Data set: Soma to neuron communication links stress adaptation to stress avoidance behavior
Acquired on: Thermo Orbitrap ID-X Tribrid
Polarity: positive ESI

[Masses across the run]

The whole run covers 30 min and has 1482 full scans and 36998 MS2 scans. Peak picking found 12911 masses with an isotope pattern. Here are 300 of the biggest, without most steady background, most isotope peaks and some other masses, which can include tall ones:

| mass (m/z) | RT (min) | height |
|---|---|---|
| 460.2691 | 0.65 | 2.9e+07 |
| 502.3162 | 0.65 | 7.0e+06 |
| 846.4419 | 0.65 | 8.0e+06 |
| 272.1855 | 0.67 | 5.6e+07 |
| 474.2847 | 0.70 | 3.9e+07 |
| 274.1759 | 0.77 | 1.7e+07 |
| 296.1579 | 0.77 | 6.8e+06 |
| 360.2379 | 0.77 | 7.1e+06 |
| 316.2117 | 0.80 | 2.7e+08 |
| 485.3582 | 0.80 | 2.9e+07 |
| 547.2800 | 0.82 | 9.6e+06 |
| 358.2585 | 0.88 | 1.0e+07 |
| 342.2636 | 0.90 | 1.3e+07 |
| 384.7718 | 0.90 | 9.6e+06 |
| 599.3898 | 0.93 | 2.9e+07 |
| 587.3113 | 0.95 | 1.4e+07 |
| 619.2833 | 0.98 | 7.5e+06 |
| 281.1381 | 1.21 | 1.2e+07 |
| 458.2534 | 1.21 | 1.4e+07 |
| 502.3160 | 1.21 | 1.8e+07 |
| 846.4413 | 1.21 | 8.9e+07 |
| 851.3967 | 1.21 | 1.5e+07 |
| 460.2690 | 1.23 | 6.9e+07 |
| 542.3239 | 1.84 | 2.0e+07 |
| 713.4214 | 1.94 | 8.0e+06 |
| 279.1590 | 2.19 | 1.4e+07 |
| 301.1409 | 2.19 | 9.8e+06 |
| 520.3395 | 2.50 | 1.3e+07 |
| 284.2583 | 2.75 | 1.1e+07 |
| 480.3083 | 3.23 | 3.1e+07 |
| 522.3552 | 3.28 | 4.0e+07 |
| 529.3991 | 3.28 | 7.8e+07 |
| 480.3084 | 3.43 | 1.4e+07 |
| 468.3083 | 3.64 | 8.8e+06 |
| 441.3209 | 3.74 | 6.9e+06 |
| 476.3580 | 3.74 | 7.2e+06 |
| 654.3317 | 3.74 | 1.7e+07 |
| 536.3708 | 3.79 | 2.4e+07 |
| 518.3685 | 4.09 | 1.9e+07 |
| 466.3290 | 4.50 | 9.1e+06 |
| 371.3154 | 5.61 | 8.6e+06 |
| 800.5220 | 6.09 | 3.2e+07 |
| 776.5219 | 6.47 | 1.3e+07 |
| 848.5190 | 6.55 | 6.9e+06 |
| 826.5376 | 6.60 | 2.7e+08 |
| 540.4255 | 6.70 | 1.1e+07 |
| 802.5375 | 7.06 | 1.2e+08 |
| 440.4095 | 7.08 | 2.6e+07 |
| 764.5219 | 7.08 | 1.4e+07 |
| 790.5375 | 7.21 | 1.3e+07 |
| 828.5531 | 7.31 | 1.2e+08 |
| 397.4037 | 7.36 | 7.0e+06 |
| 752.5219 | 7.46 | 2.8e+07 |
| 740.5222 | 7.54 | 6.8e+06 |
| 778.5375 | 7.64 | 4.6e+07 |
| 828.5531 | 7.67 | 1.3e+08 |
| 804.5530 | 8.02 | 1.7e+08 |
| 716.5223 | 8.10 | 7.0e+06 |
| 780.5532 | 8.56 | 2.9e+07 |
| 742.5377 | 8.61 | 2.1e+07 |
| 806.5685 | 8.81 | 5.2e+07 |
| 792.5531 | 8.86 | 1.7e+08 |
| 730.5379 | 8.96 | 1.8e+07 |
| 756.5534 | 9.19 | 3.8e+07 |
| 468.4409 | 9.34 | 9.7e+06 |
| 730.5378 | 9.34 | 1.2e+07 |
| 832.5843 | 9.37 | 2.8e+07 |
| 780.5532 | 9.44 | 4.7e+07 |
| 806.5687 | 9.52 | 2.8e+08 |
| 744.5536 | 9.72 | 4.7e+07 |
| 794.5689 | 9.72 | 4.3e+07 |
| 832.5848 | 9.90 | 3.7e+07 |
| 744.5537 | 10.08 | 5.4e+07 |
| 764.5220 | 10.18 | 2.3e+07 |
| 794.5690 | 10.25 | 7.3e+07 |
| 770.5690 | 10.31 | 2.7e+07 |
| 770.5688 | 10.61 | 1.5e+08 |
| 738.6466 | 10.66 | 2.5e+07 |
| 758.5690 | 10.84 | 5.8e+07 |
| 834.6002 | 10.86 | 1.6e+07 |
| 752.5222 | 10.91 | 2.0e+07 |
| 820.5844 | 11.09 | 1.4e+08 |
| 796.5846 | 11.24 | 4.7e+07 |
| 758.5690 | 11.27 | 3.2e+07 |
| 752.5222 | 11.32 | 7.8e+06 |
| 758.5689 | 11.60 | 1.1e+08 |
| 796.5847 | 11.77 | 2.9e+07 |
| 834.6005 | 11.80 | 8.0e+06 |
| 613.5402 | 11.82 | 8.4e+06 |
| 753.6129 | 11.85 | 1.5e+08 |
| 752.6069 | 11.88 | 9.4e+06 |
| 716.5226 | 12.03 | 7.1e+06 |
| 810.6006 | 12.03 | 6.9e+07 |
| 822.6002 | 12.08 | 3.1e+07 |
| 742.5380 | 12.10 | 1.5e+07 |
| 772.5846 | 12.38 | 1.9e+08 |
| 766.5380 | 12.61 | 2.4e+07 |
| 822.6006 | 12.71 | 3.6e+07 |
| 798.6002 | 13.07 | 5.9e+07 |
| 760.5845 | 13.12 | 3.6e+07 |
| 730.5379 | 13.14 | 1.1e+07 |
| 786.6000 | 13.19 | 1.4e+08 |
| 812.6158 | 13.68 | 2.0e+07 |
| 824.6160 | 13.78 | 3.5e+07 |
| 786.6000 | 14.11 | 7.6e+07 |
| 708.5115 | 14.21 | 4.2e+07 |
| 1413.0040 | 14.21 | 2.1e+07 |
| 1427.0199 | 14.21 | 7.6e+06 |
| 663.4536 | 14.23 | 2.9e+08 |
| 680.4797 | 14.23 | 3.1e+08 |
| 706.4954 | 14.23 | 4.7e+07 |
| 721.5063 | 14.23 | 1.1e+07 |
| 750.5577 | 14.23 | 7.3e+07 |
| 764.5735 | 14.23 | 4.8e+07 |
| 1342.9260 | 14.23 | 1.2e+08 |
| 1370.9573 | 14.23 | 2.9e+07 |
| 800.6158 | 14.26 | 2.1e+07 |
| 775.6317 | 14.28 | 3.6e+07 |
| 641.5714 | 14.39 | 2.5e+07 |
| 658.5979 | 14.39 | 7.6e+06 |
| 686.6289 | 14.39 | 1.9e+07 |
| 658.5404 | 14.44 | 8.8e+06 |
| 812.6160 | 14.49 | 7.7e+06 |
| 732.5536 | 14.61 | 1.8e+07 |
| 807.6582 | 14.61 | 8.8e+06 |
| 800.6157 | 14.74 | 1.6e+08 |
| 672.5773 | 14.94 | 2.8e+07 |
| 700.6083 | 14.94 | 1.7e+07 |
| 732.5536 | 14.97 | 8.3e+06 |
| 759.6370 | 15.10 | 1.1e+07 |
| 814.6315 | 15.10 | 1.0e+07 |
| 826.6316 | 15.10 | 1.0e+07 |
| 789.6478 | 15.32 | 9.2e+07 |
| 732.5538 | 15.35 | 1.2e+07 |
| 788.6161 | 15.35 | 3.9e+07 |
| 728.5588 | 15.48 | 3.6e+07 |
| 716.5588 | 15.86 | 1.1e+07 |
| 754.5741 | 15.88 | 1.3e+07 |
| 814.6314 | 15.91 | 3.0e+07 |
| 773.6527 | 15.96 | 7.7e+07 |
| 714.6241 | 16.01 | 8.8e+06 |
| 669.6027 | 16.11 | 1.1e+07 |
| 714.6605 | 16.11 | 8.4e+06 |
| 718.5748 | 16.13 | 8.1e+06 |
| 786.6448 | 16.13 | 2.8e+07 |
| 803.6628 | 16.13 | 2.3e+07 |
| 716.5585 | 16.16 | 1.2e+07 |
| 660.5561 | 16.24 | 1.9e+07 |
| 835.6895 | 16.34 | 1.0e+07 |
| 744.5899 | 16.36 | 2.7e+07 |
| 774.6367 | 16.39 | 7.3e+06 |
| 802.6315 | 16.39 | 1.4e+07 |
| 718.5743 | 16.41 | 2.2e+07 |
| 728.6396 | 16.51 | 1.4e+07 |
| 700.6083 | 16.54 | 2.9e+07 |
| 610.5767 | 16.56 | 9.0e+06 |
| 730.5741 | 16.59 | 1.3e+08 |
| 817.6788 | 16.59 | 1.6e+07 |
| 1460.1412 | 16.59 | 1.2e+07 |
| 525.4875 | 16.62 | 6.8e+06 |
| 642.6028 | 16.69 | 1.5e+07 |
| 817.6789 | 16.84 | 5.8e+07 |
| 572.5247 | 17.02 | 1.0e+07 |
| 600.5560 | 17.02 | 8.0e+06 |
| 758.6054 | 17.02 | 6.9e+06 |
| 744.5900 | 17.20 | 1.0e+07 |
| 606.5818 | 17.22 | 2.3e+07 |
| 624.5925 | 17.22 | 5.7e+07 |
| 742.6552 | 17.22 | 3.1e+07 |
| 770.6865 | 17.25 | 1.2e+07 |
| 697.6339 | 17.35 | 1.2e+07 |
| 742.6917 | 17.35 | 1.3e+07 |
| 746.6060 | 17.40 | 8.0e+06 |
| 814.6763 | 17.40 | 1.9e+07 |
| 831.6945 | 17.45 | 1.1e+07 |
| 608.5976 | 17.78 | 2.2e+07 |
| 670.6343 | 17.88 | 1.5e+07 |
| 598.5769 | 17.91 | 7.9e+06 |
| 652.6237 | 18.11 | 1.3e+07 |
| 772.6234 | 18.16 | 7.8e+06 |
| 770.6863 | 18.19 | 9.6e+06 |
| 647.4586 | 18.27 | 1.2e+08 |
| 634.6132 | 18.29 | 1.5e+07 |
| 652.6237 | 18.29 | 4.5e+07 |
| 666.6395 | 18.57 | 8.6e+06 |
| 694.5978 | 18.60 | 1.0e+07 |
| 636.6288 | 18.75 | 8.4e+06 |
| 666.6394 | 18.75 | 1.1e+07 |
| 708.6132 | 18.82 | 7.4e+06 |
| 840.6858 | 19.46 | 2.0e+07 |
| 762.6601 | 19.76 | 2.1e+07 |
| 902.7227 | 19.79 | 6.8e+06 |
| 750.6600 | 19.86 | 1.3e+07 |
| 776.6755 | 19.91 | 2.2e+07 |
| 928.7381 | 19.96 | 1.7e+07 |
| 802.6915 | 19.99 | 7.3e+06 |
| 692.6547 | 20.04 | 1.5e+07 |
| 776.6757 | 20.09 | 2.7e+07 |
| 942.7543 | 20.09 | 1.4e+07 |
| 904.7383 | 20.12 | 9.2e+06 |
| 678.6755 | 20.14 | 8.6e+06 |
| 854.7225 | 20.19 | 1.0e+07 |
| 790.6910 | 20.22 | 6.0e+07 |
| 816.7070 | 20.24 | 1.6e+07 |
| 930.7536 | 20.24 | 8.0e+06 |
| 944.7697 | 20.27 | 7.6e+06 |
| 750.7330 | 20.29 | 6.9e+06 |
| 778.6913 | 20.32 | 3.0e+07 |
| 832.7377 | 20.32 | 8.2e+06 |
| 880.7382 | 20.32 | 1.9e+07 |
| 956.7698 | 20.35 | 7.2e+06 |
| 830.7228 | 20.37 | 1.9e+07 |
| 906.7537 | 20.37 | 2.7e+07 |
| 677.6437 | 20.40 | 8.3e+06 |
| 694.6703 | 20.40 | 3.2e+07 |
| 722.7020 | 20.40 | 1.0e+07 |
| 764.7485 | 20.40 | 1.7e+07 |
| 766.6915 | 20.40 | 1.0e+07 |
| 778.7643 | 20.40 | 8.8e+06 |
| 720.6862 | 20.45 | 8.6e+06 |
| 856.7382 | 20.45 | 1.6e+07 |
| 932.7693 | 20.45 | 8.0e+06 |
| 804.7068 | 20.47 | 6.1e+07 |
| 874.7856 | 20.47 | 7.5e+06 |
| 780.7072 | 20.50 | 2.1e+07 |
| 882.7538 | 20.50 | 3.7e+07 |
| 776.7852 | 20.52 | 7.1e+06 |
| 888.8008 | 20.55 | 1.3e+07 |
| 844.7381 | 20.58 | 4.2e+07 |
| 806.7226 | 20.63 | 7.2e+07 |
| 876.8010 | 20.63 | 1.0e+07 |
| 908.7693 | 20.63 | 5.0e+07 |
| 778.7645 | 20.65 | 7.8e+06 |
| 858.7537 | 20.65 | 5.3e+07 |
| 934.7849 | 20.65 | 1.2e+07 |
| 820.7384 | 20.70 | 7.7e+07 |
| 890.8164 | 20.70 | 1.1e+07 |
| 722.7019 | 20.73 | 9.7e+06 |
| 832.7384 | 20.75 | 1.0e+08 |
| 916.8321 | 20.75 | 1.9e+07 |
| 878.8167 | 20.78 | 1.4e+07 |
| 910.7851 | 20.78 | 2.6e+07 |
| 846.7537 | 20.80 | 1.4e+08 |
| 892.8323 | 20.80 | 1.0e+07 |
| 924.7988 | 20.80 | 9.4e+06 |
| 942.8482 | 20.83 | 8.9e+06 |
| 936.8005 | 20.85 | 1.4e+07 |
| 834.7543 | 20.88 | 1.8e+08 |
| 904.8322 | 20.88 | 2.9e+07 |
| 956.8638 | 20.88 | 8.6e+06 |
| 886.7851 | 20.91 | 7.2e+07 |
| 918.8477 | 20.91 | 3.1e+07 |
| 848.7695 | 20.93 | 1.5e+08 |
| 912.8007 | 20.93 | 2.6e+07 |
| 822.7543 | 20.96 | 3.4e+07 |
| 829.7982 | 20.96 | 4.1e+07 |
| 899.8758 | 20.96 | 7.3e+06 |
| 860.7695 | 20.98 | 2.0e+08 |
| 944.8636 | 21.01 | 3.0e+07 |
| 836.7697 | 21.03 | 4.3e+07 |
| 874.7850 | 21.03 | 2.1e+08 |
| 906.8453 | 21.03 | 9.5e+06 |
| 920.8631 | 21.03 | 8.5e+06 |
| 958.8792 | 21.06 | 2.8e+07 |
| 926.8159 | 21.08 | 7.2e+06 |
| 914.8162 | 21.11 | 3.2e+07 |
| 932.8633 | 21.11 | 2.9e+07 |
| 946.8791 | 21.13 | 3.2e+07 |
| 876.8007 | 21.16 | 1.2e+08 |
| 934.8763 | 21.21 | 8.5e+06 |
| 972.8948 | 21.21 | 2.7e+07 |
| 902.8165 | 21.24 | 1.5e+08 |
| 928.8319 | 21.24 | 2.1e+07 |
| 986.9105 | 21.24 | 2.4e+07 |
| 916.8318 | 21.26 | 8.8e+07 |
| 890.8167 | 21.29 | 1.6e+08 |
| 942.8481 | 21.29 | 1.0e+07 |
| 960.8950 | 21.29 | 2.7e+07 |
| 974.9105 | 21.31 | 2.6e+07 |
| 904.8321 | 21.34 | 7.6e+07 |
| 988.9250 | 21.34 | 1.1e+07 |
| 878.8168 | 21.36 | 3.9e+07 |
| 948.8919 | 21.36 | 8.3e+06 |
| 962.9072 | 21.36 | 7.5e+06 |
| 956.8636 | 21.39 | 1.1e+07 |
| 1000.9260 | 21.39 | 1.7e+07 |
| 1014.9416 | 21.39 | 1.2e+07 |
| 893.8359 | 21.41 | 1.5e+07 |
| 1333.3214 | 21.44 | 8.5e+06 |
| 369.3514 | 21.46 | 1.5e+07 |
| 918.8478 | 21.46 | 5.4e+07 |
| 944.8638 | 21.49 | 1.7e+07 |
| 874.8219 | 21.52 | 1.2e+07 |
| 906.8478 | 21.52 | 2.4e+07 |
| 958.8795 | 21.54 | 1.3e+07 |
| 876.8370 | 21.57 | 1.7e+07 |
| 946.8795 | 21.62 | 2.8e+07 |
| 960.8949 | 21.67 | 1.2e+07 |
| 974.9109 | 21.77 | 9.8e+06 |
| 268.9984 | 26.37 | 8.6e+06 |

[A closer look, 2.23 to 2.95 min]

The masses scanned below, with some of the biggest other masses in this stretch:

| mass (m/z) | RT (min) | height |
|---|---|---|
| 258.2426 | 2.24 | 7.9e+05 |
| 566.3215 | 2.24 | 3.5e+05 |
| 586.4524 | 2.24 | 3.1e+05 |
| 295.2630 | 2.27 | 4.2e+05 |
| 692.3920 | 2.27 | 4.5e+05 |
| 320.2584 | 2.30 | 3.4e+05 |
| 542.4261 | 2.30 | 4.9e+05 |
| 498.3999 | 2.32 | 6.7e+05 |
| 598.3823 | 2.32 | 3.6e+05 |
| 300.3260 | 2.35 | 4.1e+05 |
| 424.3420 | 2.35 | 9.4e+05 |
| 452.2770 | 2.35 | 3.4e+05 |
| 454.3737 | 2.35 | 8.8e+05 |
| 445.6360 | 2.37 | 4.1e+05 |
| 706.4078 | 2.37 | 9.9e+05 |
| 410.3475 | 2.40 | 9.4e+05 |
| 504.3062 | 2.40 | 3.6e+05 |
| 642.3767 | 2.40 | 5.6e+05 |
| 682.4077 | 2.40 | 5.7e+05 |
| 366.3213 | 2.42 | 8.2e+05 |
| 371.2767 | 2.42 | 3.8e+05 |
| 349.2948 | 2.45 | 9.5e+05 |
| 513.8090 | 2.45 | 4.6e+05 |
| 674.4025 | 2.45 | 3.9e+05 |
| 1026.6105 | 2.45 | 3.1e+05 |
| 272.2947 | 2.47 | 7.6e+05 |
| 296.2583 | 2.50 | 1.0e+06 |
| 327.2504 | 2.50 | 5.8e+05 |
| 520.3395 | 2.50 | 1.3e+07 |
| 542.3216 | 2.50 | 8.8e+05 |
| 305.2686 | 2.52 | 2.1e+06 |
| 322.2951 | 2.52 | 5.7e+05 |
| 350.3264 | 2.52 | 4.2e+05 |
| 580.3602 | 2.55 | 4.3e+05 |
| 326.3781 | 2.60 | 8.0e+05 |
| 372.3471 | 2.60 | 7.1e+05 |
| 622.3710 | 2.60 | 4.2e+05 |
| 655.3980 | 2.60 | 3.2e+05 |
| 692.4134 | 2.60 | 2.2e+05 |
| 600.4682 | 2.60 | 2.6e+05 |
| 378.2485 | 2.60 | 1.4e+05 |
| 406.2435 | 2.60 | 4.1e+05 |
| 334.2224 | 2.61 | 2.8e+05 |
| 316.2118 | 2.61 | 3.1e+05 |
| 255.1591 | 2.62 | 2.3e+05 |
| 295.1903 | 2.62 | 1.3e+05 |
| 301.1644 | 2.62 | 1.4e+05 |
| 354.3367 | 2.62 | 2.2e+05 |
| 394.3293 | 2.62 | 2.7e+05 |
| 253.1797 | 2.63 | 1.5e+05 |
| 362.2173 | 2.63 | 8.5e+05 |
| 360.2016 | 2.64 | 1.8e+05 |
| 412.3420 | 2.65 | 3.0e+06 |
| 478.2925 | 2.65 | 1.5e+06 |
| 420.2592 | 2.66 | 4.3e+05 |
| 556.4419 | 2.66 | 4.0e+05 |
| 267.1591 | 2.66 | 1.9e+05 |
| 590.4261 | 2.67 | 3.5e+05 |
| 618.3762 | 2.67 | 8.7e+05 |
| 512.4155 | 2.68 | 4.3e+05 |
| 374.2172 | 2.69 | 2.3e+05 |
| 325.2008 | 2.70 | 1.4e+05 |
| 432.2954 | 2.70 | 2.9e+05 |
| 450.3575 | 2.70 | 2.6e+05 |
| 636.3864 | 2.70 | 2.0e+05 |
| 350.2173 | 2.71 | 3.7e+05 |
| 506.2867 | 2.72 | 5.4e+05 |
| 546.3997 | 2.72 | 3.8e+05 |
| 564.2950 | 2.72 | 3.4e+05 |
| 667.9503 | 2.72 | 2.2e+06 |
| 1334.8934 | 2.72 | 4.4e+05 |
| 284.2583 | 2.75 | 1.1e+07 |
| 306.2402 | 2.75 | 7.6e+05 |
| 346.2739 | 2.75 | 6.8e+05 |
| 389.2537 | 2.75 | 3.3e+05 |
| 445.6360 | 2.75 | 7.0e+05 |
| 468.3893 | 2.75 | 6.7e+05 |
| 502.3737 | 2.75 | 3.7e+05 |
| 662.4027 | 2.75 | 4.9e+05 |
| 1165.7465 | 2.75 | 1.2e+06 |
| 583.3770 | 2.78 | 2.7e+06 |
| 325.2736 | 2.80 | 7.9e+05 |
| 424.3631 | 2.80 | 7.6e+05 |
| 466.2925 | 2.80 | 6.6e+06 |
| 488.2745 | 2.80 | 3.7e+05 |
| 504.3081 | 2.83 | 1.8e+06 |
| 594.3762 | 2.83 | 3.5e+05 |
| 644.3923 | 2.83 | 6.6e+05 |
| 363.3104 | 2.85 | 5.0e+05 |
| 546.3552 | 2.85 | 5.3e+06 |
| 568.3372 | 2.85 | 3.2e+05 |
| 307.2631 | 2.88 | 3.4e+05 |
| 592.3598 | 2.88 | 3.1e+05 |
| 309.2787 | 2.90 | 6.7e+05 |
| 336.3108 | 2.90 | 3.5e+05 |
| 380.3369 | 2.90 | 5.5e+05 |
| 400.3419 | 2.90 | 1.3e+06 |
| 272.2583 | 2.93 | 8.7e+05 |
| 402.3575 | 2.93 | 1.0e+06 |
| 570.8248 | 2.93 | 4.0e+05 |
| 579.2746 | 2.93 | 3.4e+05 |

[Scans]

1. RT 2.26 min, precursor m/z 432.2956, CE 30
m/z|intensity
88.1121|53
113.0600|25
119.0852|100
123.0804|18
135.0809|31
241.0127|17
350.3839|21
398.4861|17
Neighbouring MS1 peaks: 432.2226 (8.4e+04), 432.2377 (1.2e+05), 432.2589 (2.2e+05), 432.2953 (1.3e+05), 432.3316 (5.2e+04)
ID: Best ion formula, uncertain: C22H42NO7+. This scan alone may not settle the call. The spectrum may be mixed.
Fragment ions: 135.0809 C9H11O+; 123.0804 C8H11O+; 119.0852 C9H11+; 113.0600 C6H9O2+; 88.1121 C5H14N+

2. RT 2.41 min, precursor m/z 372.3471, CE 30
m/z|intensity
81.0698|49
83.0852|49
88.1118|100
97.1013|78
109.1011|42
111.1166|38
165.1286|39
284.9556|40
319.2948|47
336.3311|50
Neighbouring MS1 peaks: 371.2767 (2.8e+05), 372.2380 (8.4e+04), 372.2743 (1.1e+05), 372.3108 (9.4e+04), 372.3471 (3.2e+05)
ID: The ion is C22H46NO3+.
Fragment ions: 111.1166 C8H15+; 109.1011 C8H13+; 97.1013 C7H13+; 88.1118 C5H14N+; 83.0852 C6H11+; 81.0698 C6H9+

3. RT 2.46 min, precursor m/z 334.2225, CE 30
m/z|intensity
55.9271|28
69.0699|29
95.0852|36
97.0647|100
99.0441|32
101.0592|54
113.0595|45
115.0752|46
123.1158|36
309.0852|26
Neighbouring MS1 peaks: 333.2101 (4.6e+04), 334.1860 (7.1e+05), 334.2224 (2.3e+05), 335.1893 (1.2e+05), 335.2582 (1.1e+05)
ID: The ion is C16H32NO6+.
Fragment ions: 123.1158 C9H15+; 115.0752 C6H11O2+; 113.0595 C6H9O2+; 101.0592 C5H9O2+; 99.0441 C5H7O2+; 97.0647 C6H9O+; 95.0852 C7H11+; 69.0699 C5H9+

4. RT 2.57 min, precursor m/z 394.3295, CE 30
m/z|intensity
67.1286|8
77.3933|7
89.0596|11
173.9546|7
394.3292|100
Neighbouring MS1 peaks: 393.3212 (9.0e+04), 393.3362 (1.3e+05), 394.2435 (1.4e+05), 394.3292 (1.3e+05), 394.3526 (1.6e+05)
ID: Best ion formula, uncertain: C22H45NNaO3+. This ion alone may not settle the call. The spectrum may be mixed.

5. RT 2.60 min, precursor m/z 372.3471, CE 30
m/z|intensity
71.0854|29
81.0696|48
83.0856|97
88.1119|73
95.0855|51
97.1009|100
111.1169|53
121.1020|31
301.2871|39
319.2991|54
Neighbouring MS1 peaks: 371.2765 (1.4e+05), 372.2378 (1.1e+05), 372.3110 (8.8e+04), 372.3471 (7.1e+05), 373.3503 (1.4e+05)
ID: The ion is C22H46NO3+.
Fragment ions: 319.2991 C22H39O+ loss of 2 H2O + NH3; 111.1169 C8H15+; 97.1009 C7H13+; 95.0855 C7H11+; 83.0856 C6H11+; 81.0696 C6H9+; 71.0854 C5H11+

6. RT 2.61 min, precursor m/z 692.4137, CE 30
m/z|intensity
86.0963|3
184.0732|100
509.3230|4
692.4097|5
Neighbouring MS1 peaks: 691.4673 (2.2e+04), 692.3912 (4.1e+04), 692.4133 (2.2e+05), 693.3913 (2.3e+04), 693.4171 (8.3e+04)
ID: Best ion formula, uncertain: C34H63NO11P+. This ion alone may not settle the call.
Fragment ions: 692.4097 precursor; 184.0732 C5H15NO4P+

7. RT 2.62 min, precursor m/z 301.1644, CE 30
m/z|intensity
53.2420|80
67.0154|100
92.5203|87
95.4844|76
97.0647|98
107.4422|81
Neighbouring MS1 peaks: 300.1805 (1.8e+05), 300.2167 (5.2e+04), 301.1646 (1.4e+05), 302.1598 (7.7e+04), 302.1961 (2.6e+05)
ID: Best ion formula, uncertain: C15H25O6+. This ion alone may not settle the call. Some main peaks are unassigned, so the spectrum may be mixed.

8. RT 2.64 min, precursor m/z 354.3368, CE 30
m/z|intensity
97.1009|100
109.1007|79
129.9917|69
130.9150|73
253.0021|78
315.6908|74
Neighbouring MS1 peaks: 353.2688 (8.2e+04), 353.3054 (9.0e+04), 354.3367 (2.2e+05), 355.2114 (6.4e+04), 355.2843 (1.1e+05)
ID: Best ion formula, uncertain: C22H44NO2+. Some main peaks are unassigned, so the spectrum may be mixed.

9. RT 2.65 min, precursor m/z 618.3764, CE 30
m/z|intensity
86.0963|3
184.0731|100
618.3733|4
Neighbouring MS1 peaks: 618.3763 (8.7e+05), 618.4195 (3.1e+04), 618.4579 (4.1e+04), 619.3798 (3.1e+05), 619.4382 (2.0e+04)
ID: Best ion formula, uncertain: C31H57NO9P+.
Fragment ions: 618.3733 precursor; 184.0731 C5H15NO4P+

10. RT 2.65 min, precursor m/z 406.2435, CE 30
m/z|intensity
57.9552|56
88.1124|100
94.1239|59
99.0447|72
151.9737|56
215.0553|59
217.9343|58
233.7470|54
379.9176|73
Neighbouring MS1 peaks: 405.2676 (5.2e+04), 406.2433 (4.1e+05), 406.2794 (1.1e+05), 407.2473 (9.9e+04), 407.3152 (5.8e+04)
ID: Best ion formula, uncertain: C19H36NO8+. This scan alone may not settle the call. Some main peaks are unassigned, so the spectrum may be mixed.

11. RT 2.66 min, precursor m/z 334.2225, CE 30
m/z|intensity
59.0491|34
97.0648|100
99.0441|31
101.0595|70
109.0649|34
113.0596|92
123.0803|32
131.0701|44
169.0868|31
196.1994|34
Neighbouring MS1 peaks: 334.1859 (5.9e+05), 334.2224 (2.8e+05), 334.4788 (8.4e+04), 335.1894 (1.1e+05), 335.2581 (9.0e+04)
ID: The ion is C16H32NO6+.
Fragment ions: 131.0701 C6H11O3+; 123.0803 C8H11O+; 113.0596 C6H9O2+; 109.0649 C7H9O+; 101.0595 C5H9O2+; 99.0441 C5H7O2+; 97.0648 C6H9O+; 59.0491 C3H7O+

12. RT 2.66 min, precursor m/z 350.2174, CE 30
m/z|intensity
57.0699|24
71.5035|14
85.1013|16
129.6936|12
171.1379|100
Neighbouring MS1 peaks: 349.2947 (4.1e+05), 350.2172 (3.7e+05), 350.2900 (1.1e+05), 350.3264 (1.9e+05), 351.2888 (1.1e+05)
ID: Best ion formula, uncertain: C16H32NO7+. This scan alone may not settle the call. The spectrum may be mixed.
Fragment ions: 171.1379 C10H19O2+ loss of C6H13NO5; 85.1013 C6H13+; 57.0699 C4H9+

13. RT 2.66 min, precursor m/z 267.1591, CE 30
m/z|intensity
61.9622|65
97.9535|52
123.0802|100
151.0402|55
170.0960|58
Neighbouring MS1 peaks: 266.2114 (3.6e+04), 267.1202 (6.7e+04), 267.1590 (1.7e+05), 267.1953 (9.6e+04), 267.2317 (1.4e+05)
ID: Best ion formula, uncertain: C15H23O4+. The spectrum may be mixed.

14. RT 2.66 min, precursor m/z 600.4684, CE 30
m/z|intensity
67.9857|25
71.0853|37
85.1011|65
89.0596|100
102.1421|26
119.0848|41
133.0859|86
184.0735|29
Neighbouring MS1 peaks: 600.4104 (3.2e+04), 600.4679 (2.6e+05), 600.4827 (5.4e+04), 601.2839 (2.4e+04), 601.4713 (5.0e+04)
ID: [M+NH4]+ of C30H62O10; a weak lead is Polidocanol, CCCCCCCCCCCCOCCOCCOCCOCCOCCOCCOCCOCCOCCO or something close to it.
Fragment ions: 133.0859 C6H13O3+; 119.0848 C9H11+; 89.0596 C4H9O2+; 85.1011 C6H13+; 71.0853 C5H11+

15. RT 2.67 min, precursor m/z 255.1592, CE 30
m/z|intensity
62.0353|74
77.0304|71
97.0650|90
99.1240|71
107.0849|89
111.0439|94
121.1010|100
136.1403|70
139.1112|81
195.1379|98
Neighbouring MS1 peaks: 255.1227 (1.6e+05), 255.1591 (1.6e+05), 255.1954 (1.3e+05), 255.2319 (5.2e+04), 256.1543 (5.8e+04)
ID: Best ion formula, uncertain: C14H23O4+. The spectrum may be mixed.
Fragment ions: 195.1379 C12H19O2+ loss of C2H4O2; 139.1112 C9H15O+ loss of C5H8O3; 121.1010 C9H13+ loss of C5H10O4; 111.0439 C6H7O2+ loss of C8H16O2; 107.0849 C8H11+ loss of C6H12O4; 97.0650 C6H9O+ loss of C8H14O3
Chance of each structure for C14H22O4 [M+H]+: CCOC1CC2C(=O)CC(C)(C)CC12OC(C)=O (0.16); not listed (0.84)

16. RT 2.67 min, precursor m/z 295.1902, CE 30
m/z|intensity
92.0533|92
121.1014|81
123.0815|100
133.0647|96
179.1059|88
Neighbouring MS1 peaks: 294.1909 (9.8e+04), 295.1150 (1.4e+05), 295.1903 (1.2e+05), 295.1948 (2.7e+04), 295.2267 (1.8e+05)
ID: Best ion formula, uncertain: C17H27O4+. The spectrum may be mixed.
Fragment ions: 179.1059 C11H15O2+ loss of C6H12O2; 133.0647 C9H9O+ loss of C8H18O3; 121.1014 C9H13+ loss of C8H14O4
Chance of each structure for C17H26O4 [M+H]+: 3-(2,2-dimethylbutanoyloxy)adamantane-1-carboxylic acid, CCC(C)(C)C(=O)OC12CC3CC(C1)CC(C(=O)O)(C3)C2 (0.18); CCC(C)(C)C(=O)OC1CC2CC1C1(COC3(CO3)C1)C2 (0.05); not listed (0.77)

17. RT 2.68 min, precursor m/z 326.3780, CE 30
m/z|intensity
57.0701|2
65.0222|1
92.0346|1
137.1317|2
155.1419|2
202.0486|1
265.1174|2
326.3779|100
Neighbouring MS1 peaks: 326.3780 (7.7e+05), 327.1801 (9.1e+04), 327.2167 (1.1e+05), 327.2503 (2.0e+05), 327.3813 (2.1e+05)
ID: Best ion formula, uncertain: C22H48N+. This scan alone may not settle the call.

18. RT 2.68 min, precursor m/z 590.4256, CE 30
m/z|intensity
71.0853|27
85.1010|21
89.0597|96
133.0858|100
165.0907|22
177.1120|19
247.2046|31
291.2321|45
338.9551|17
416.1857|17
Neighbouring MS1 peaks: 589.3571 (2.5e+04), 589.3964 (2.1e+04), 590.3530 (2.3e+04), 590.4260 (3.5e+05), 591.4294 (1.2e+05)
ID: Tentatively CCCCCCCCCc1ccc(OCCOCCOCCOCCOCCOCCOCCOCCO)cc1 (C31H56O9, [M+NH4]+). Likely class: Phenol ethers.
Fragment ions: 291.2321 C19H31O2+; 247.2046 C17H27O+; 165.0907 C10H13O2+; 85.1010 C6H13+; 71.0853 C5H11+
Chance of each structure for C31H56O9 [M+NH4]+: CCCCCCCCCc1ccc(OCCOCCOCCOCCOCCOCCOCCOCCO)cc1 (0.63); not listed (0.37)

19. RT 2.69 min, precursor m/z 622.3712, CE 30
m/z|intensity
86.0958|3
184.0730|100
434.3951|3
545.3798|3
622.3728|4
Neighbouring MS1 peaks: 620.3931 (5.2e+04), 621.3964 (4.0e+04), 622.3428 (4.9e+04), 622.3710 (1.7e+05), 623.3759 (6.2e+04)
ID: Probably PC 22:2;O2, C30H56NO10P, as [M+H]+.
Fragment ions: 622.3728 precursor; 184.0730 C5H15NO4P+

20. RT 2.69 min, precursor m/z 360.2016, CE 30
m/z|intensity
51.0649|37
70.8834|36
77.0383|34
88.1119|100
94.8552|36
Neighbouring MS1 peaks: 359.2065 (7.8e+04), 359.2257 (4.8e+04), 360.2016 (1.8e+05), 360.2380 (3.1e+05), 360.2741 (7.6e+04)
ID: Best ion formula, uncertain: C17H30NO7+. This scan alone may not settle the call. The spectrum may be mixed.
Fragment ions: 88.1119 C5H14N+; 77.0383 C6H5+

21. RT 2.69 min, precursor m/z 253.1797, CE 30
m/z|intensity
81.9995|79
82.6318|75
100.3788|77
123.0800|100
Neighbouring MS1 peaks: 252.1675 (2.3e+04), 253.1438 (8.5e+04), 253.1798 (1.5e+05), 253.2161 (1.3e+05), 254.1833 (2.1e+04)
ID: The ion is C15H25O3+. This scan alone may not settle the call. Some main peaks are unassigned, so the spectrum may be mixed. The spectrum may be mixed.

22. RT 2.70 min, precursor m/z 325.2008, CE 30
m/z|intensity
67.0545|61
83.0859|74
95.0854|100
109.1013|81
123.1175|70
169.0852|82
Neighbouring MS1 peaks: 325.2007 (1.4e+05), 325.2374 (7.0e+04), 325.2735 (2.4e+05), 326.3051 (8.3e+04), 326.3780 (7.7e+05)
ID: Best ion formula, uncertain: C18H29O5+. The spectrum may be mixed.
Fragment ions: 169.0852 C9H13O3+ loss of C9H16O2; 123.1175 C9H15+; 109.1013 C8H13+; 95.0854 C7H11+; 83.0859 C6H11+; 67.0545 C5H7+

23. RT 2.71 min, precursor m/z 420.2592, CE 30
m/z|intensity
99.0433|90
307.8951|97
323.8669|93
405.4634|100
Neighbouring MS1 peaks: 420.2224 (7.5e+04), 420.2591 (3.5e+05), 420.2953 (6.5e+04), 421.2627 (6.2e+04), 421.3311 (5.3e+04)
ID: Best ion formula, uncertain: C20H38NO8+. This scan alone may not settle the call. Some main peaks are unassigned, so the spectrum may be mixed.

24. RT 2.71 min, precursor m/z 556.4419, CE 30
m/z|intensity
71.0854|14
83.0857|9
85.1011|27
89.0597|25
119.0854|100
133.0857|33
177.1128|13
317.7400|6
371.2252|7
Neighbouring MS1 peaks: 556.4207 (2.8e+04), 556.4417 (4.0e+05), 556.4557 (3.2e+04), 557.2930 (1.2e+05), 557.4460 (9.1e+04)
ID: [M+NH4]+ of C28H58O9; probably Octaethylene glycol monododecyl ether, CCCCCCCCCCCCOCCOCCOCCOCCOCCOCCOCCOCCO or a near isomer.
Fragment ions: 133.0857 C6H13O3+; 119.0854 C9H11+; 89.0597 C4H9O2+; 85.1011 C6H13+; 83.0857 C6H11+; 71.0854 C5H11+

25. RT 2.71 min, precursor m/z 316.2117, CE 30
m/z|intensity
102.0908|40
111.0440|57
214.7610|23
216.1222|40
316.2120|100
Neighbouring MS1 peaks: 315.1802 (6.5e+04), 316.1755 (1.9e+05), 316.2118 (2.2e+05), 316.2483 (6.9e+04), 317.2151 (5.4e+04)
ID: Best ion formula, uncertain: C16H30NO5+. The spectrum may be mixed.
Fragment ions: 316.2120 precursor; 216.1222 C10H18NO4+ loss of C6H12O; 111.0440 C6H7O2+; 102.0908 C5H12NO+
Chance of each structure for C16H29NO5 [M+H]+: COC(=O)CCC(=O)OCCN1C(C)(C)CC(O)CC1(C)C (0.26); not listed (0.74)

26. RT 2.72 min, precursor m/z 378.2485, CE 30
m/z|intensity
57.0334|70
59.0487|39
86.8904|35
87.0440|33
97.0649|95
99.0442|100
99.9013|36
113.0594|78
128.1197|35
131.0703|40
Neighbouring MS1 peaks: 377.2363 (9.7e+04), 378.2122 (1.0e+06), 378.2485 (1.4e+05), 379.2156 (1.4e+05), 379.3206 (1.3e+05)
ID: Best ion formula, uncertain: C18H36NO7+. The spectrum may be mixed.
Fragment ions: 131.0703 C6H11O3+; 113.0594 C6H9O2+; 99.0442 C5H7O2+; 97.0649 C6H9O+; 87.0440 C4H7O2+; 59.0487 C3H7O+; 57.0334 C3H5O+

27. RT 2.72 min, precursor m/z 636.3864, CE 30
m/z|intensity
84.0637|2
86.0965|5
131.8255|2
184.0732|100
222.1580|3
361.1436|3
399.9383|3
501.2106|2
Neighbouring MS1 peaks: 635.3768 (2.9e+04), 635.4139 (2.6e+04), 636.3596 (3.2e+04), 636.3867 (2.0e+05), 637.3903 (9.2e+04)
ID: Best ion formula, uncertain: C31H59NO10P+.
Fragment ions: 184.0732 C5H15NO4P+; 86.0965 C5H12N+

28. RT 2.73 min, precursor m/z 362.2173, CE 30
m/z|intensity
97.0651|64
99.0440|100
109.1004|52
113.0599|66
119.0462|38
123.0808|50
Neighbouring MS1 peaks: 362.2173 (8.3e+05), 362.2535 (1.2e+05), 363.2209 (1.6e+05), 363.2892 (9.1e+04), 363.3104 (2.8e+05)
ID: Best ion formula, uncertain: C17H32NO7+.
Fragment ions: 123.0808 C8H11O+; 113.0599 C6H9O2+; 109.1004 C8H13+; 99.0440 C5H7O2+; 97.0651 C6H9O+
Chance of each structure for C17H28O7 [M+NH4]+: [6-oxo-6-(2-prop-2-enoyloxyethoxy)hexyl] 6-hydroxyhexanoate, C=CC(=O)OCCOC(=O)CCCCCOC(=O)CCCCCO (0.12); not listed (0.88)

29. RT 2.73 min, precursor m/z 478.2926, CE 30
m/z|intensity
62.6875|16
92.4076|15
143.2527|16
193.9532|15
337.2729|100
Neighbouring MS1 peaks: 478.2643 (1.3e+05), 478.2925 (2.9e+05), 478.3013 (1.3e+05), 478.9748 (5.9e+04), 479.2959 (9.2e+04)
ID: The ion is C23H45NO7P+. Likely class: Glycerophospholipids. This scan alone may not settle the call. The spectrum may be mixed.
Fragment ions: 337.2729 C21H37O3+ loss of C2H8NO4P

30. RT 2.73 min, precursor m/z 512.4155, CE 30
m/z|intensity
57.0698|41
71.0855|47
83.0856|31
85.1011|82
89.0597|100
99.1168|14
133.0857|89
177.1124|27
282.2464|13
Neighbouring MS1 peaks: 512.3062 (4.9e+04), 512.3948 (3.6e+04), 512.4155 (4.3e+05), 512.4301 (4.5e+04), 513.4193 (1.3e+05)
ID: [M+NH4]+ of C26H54O8; a weak lead is Dodecylheptaglycol, CCCCCCCCCCCCOCCOCCOCCOCCOCCOCCOCCO or something close to it.
Fragment ions: 177.1124 C8H17O4+; 133.0857 C6H13O3+; 99.1168 C7H15+; 89.0597 C4H9O2+; 85.1011 C6H13+; 83.0856 C6H11+; 71.0855 C5H11+; 57.0698 C4H9+

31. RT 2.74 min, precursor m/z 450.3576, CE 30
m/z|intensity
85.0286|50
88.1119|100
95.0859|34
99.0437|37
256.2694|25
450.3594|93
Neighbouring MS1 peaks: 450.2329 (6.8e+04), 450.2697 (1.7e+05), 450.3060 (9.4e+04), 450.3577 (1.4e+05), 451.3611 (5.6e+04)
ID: Best ion formula, uncertain: C27H48NO4+. The spectrum may be mixed.
Fragment ions: 450.3594 precursor; 99.0437 C5H7O2+; 95.0859 C7H11+; 88.1119 C5H14N+; 85.0286 C4H5O2+

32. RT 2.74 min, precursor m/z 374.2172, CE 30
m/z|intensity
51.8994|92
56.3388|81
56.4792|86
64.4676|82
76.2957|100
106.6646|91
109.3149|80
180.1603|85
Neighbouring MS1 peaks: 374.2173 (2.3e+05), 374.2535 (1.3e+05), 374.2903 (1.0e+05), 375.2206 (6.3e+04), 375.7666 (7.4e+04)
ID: Best ion formula, uncertain: C18H32NO7+. This scan alone may not settle the call. Some main peaks are unassigned, so the spectrum may be mixed.

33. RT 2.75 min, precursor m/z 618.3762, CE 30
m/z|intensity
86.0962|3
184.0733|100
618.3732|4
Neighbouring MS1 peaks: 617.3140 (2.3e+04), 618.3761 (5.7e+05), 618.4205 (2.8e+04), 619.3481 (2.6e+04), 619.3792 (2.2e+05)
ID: Best ion formula, uncertain: C31H57NO9P+. Likely class: Glycerophospholipids.
Fragment ions: 618.3732 precursor; 184.0733 C5H15NO4P+

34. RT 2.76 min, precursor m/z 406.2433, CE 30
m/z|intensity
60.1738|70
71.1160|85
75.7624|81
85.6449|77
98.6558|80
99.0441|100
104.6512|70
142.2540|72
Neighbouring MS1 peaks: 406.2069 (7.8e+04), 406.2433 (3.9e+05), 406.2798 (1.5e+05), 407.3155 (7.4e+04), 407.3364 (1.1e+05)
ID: Best ion formula, uncertain: C19H36NO8+. This scan alone may not settle the call. Some main peaks are unassigned, so the spectrum may be mixed.

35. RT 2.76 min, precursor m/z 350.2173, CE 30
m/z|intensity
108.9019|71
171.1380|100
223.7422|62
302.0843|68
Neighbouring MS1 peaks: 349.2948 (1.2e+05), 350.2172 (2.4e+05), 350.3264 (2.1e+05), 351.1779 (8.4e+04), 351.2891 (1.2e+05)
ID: Best ion formula, uncertain: C16H32NO7+. This scan alone may not settle the call. Some main peaks are unassigned, so the spectrum may be mixed. The spectrum may be mixed.

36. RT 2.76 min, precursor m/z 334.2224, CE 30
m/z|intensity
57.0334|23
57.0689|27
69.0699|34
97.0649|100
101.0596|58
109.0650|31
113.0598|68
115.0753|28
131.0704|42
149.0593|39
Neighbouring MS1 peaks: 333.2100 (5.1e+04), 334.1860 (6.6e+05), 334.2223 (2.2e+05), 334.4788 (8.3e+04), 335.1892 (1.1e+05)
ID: Best ion formula, uncertain: C16H32NO6+. The spectrum may be mixed.
Fragment ions: 149.0593 C9H9O2+; 131.0704 C6H11O3+; 115.0753 C6H11O2+; 113.0598 C6H9O2+; 109.0650 C7H9O+; 101.0596 C5H9O2+; 97.0649 C6H9O+; 69.0699 C5H9+; 57.0689 C4H9+; 57.0334 C3H5O+

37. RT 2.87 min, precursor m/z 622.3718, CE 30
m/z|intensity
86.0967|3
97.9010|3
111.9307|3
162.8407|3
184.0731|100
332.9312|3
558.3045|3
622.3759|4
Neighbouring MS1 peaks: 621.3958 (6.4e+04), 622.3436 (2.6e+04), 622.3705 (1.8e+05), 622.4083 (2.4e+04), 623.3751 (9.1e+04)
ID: Tentatively the lipid PC 22:2;O2 (C30H56NO10P, [M+H]+).
Fragment ions: 622.3759 precursor; 184.0731 C5H15NO4P+

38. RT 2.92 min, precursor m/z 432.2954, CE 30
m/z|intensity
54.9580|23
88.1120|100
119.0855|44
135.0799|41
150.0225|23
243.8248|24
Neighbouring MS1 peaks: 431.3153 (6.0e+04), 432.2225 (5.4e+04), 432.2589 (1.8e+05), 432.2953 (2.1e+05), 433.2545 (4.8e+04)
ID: Best ion formula, uncertain: C22H42NO7+. This scan alone may not settle the call. The spectrum may be mixed.
Fragment ions: 135.0799 C9H11O+; 119.0855 C9H11+; 88.1120 C5H14N+

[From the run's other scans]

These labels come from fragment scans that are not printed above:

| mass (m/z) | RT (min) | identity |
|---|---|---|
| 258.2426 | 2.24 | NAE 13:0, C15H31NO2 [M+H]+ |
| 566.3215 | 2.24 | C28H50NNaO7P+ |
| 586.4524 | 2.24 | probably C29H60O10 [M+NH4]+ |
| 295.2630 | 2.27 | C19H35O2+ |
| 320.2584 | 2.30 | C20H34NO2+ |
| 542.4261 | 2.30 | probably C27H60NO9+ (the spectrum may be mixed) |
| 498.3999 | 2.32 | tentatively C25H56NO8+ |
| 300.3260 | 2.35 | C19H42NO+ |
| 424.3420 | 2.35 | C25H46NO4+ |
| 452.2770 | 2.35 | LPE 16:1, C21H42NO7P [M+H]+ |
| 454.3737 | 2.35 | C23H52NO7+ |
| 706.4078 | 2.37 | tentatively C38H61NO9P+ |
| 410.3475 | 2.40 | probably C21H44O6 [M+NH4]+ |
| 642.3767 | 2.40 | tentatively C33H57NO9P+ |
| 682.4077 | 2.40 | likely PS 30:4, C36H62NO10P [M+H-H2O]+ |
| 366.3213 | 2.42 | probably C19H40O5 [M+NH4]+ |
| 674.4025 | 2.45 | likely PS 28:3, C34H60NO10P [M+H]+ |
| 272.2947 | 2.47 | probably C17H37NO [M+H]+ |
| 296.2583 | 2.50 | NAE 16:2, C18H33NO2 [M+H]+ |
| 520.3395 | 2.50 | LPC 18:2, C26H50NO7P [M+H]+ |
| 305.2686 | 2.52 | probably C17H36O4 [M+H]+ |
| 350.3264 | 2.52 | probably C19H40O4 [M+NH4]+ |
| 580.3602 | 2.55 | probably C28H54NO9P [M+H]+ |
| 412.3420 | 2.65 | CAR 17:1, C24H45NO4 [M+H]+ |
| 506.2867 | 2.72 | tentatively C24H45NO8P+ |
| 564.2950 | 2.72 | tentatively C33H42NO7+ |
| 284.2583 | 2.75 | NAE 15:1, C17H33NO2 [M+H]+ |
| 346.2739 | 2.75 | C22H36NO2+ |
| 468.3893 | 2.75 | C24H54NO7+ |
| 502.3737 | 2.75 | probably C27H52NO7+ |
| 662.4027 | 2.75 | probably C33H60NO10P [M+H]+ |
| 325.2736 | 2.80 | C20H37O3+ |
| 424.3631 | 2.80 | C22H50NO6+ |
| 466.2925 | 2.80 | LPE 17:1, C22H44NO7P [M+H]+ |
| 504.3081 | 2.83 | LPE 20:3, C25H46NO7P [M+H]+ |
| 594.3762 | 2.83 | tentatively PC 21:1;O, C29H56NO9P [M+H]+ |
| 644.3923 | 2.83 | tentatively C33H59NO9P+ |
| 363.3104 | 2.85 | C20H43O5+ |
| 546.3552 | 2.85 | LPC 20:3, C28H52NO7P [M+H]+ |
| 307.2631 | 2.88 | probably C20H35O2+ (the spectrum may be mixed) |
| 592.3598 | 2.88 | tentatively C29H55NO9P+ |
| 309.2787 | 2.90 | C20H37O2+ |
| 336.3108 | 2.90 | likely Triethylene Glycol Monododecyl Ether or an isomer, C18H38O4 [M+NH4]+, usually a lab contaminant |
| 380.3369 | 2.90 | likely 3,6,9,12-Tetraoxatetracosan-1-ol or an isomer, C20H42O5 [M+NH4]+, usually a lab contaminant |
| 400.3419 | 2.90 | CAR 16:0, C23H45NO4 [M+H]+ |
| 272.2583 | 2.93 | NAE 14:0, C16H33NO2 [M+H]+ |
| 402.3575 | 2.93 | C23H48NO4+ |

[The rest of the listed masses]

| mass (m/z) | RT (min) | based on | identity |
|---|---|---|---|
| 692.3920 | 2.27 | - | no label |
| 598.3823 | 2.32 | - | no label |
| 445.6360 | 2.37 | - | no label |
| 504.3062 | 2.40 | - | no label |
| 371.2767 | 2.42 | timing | probably [M+Na]+ of the molecule that gives 366.3213 (C19H40O5) |
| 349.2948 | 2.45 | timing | probably [M+H]+ of the molecule that gives 366.3213 (C19H40O5) |
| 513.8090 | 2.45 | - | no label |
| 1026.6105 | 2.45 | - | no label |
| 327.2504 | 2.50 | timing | probably [M+Na]+ of the molecule that gives 305.2686 (C17H36O4) |
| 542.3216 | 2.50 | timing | probably [M+Na]+ of the molecule that gives 520.3395 (LPC 18:2) |
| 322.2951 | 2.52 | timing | probably [M+NH4]+ of the molecule that gives 305.2686 (C17H36O4) |
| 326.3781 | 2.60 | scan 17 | tentatively C22H48N+ |
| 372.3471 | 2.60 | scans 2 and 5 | C22H46NO3+ |
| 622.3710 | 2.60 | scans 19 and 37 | likely PC 22:2;O2, C30H56NO10P [M+H]+ |
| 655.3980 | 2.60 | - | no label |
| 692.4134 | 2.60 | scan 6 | tentatively C34H63NO11P+ |
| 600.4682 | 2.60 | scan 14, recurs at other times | tentatively Polidocanol or an isomer, C30H62O10 [M+NH4]+, usually a lab contaminant (perhaps background, or a peak's tail) |
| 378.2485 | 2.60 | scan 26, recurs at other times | tentatively C18H36NO7+ (the spectrum may be mixed) (perhaps background, or a peak's tail) |
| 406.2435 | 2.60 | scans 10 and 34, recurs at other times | tentatively C19H36NO8+ (the spectrum may be mixed) (perhaps background, or a peak's tail) |
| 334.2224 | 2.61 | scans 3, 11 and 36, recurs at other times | C16H32NO6+ (perhaps background, or a peak's tail) |
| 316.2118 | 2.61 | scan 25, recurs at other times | tentatively C16H30NO5+ (the spectrum may be mixed) (perhaps background, or a peak's tail) |
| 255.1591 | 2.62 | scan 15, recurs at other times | tentatively C14H23O4+ (the spectrum may be mixed) (perhaps background, or a peak's tail) |
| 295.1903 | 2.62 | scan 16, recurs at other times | tentatively C17H27O4+ (the spectrum may be mixed) (perhaps background, or a peak's tail) |
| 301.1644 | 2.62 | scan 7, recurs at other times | tentatively C15H25O6+ (the spectrum may be mixed) (perhaps background, or a peak's tail) |
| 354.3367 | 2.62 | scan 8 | tentatively C22H44NO2+ (the spectrum may be mixed) |
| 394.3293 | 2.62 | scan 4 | tentatively C22H45NNaO3+ (the spectrum may be mixed) |
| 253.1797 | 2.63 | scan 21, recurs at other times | probably C15H25O3+ (the spectrum may be mixed) (perhaps background, or a peak's tail) |
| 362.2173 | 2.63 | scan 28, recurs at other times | tentatively C17H32NO7+ (perhaps background, or a peak's tail) |
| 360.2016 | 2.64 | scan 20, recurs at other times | tentatively C17H30NO7+ (the spectrum may be mixed) (perhaps background, or a peak's tail) |
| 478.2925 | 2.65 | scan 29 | probably C23H45NO7P+ (the spectrum may be mixed) |
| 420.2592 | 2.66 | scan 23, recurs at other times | tentatively C20H38NO8+ (the spectrum may be mixed) (perhaps background, or a peak's tail) |
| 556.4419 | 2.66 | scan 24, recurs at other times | likely Octaethylene glycol monododecyl ether or an isomer, C28H58O9 [M+NH4]+, usually a lab contaminant (perhaps background, or a peak's tail) |
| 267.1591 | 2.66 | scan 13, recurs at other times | tentatively C15H23O4+ (the spectrum may be mixed) (perhaps background, or a peak's tail) |
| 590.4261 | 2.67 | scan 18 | tentatively CCCCCCCCCc1ccc(OCCOCCOCCOCCOCCOCCOCCOCCO)cc1, C31H56O9 [M+NH4]+, usually a lab contaminant |
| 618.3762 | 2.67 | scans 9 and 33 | tentatively C31H57NO9P+ |
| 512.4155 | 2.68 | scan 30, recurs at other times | tentatively Dodecylheptaglycol or an isomer, C26H54O8 [M+NH4]+, usually a lab contaminant (perhaps background, or a peak's tail) |
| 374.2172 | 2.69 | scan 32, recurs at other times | tentatively C18H32NO7+ (the spectrum may be mixed) (perhaps background, or a peak's tail) |
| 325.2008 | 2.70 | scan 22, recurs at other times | tentatively C18H29O5+ (the spectrum may be mixed) (perhaps background, or a peak's tail) |
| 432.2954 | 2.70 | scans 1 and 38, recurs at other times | tentatively C22H42NO7+ (the spectrum may be mixed) (perhaps background, or a peak's tail) |
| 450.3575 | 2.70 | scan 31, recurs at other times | tentatively C27H48NO4+ (the spectrum may be mixed) (perhaps background, or a peak's tail) |
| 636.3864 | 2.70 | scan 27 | tentatively C31H59NO10P+ |
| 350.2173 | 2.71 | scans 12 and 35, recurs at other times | tentatively C16H32NO7+ (the spectrum may be mixed) (perhaps background, or a peak's tail) |
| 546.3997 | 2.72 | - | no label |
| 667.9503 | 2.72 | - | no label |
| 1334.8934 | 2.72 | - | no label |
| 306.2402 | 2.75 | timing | probably [M+Na]+ of the molecule that gives 284.2583 (NAE 15:1) |
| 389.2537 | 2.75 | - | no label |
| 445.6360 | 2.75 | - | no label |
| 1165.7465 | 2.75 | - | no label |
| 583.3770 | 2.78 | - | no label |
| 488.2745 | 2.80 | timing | probably [M+Na]+ of the molecule that gives 466.2925 (LPE 17:1) |
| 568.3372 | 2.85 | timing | probably [M+Na]+ of the molecule that gives 546.3552 (LPC 20:3) |
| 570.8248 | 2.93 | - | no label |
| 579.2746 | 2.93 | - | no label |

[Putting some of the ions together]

- At 2.42 min, 3 masses probably come from one molecule, C19H40O5: 366.3213 [M+NH4]+, 349.2948 [M+H]+ and 371.2767 [M+Na]+.
- At 2.50 min, 2 masses probably come from one molecule, LPC 18:2 (C26H50NO7P): 520.3395 [M+H]+ and 542.3216 [M+Na]+.
- At 2.52 min, 3 masses probably come from one molecule, C17H36O4: 305.2686 [M+H]+, 327.2504 [M+Na]+ and 322.2951 [M+NH4]+.
- At 2.75 min, 2 masses probably come from one molecule, NAE 15:1 (C17H33NO2): 284.2583 [M+H]+ and 306.2402 [M+Na]+.
- At 2.80 min, 2 masses probably come from one molecule, LPE 17:1 (C22H44NO7P): 466.2925 [M+H]+ and 488.2745 [M+Na]+.
- At 2.85 min, 2 masses probably come from one molecule, LPC 20:3 (C28H52NO7P): 546.3552 [M+H]+ and 568.3372 [M+Na]+.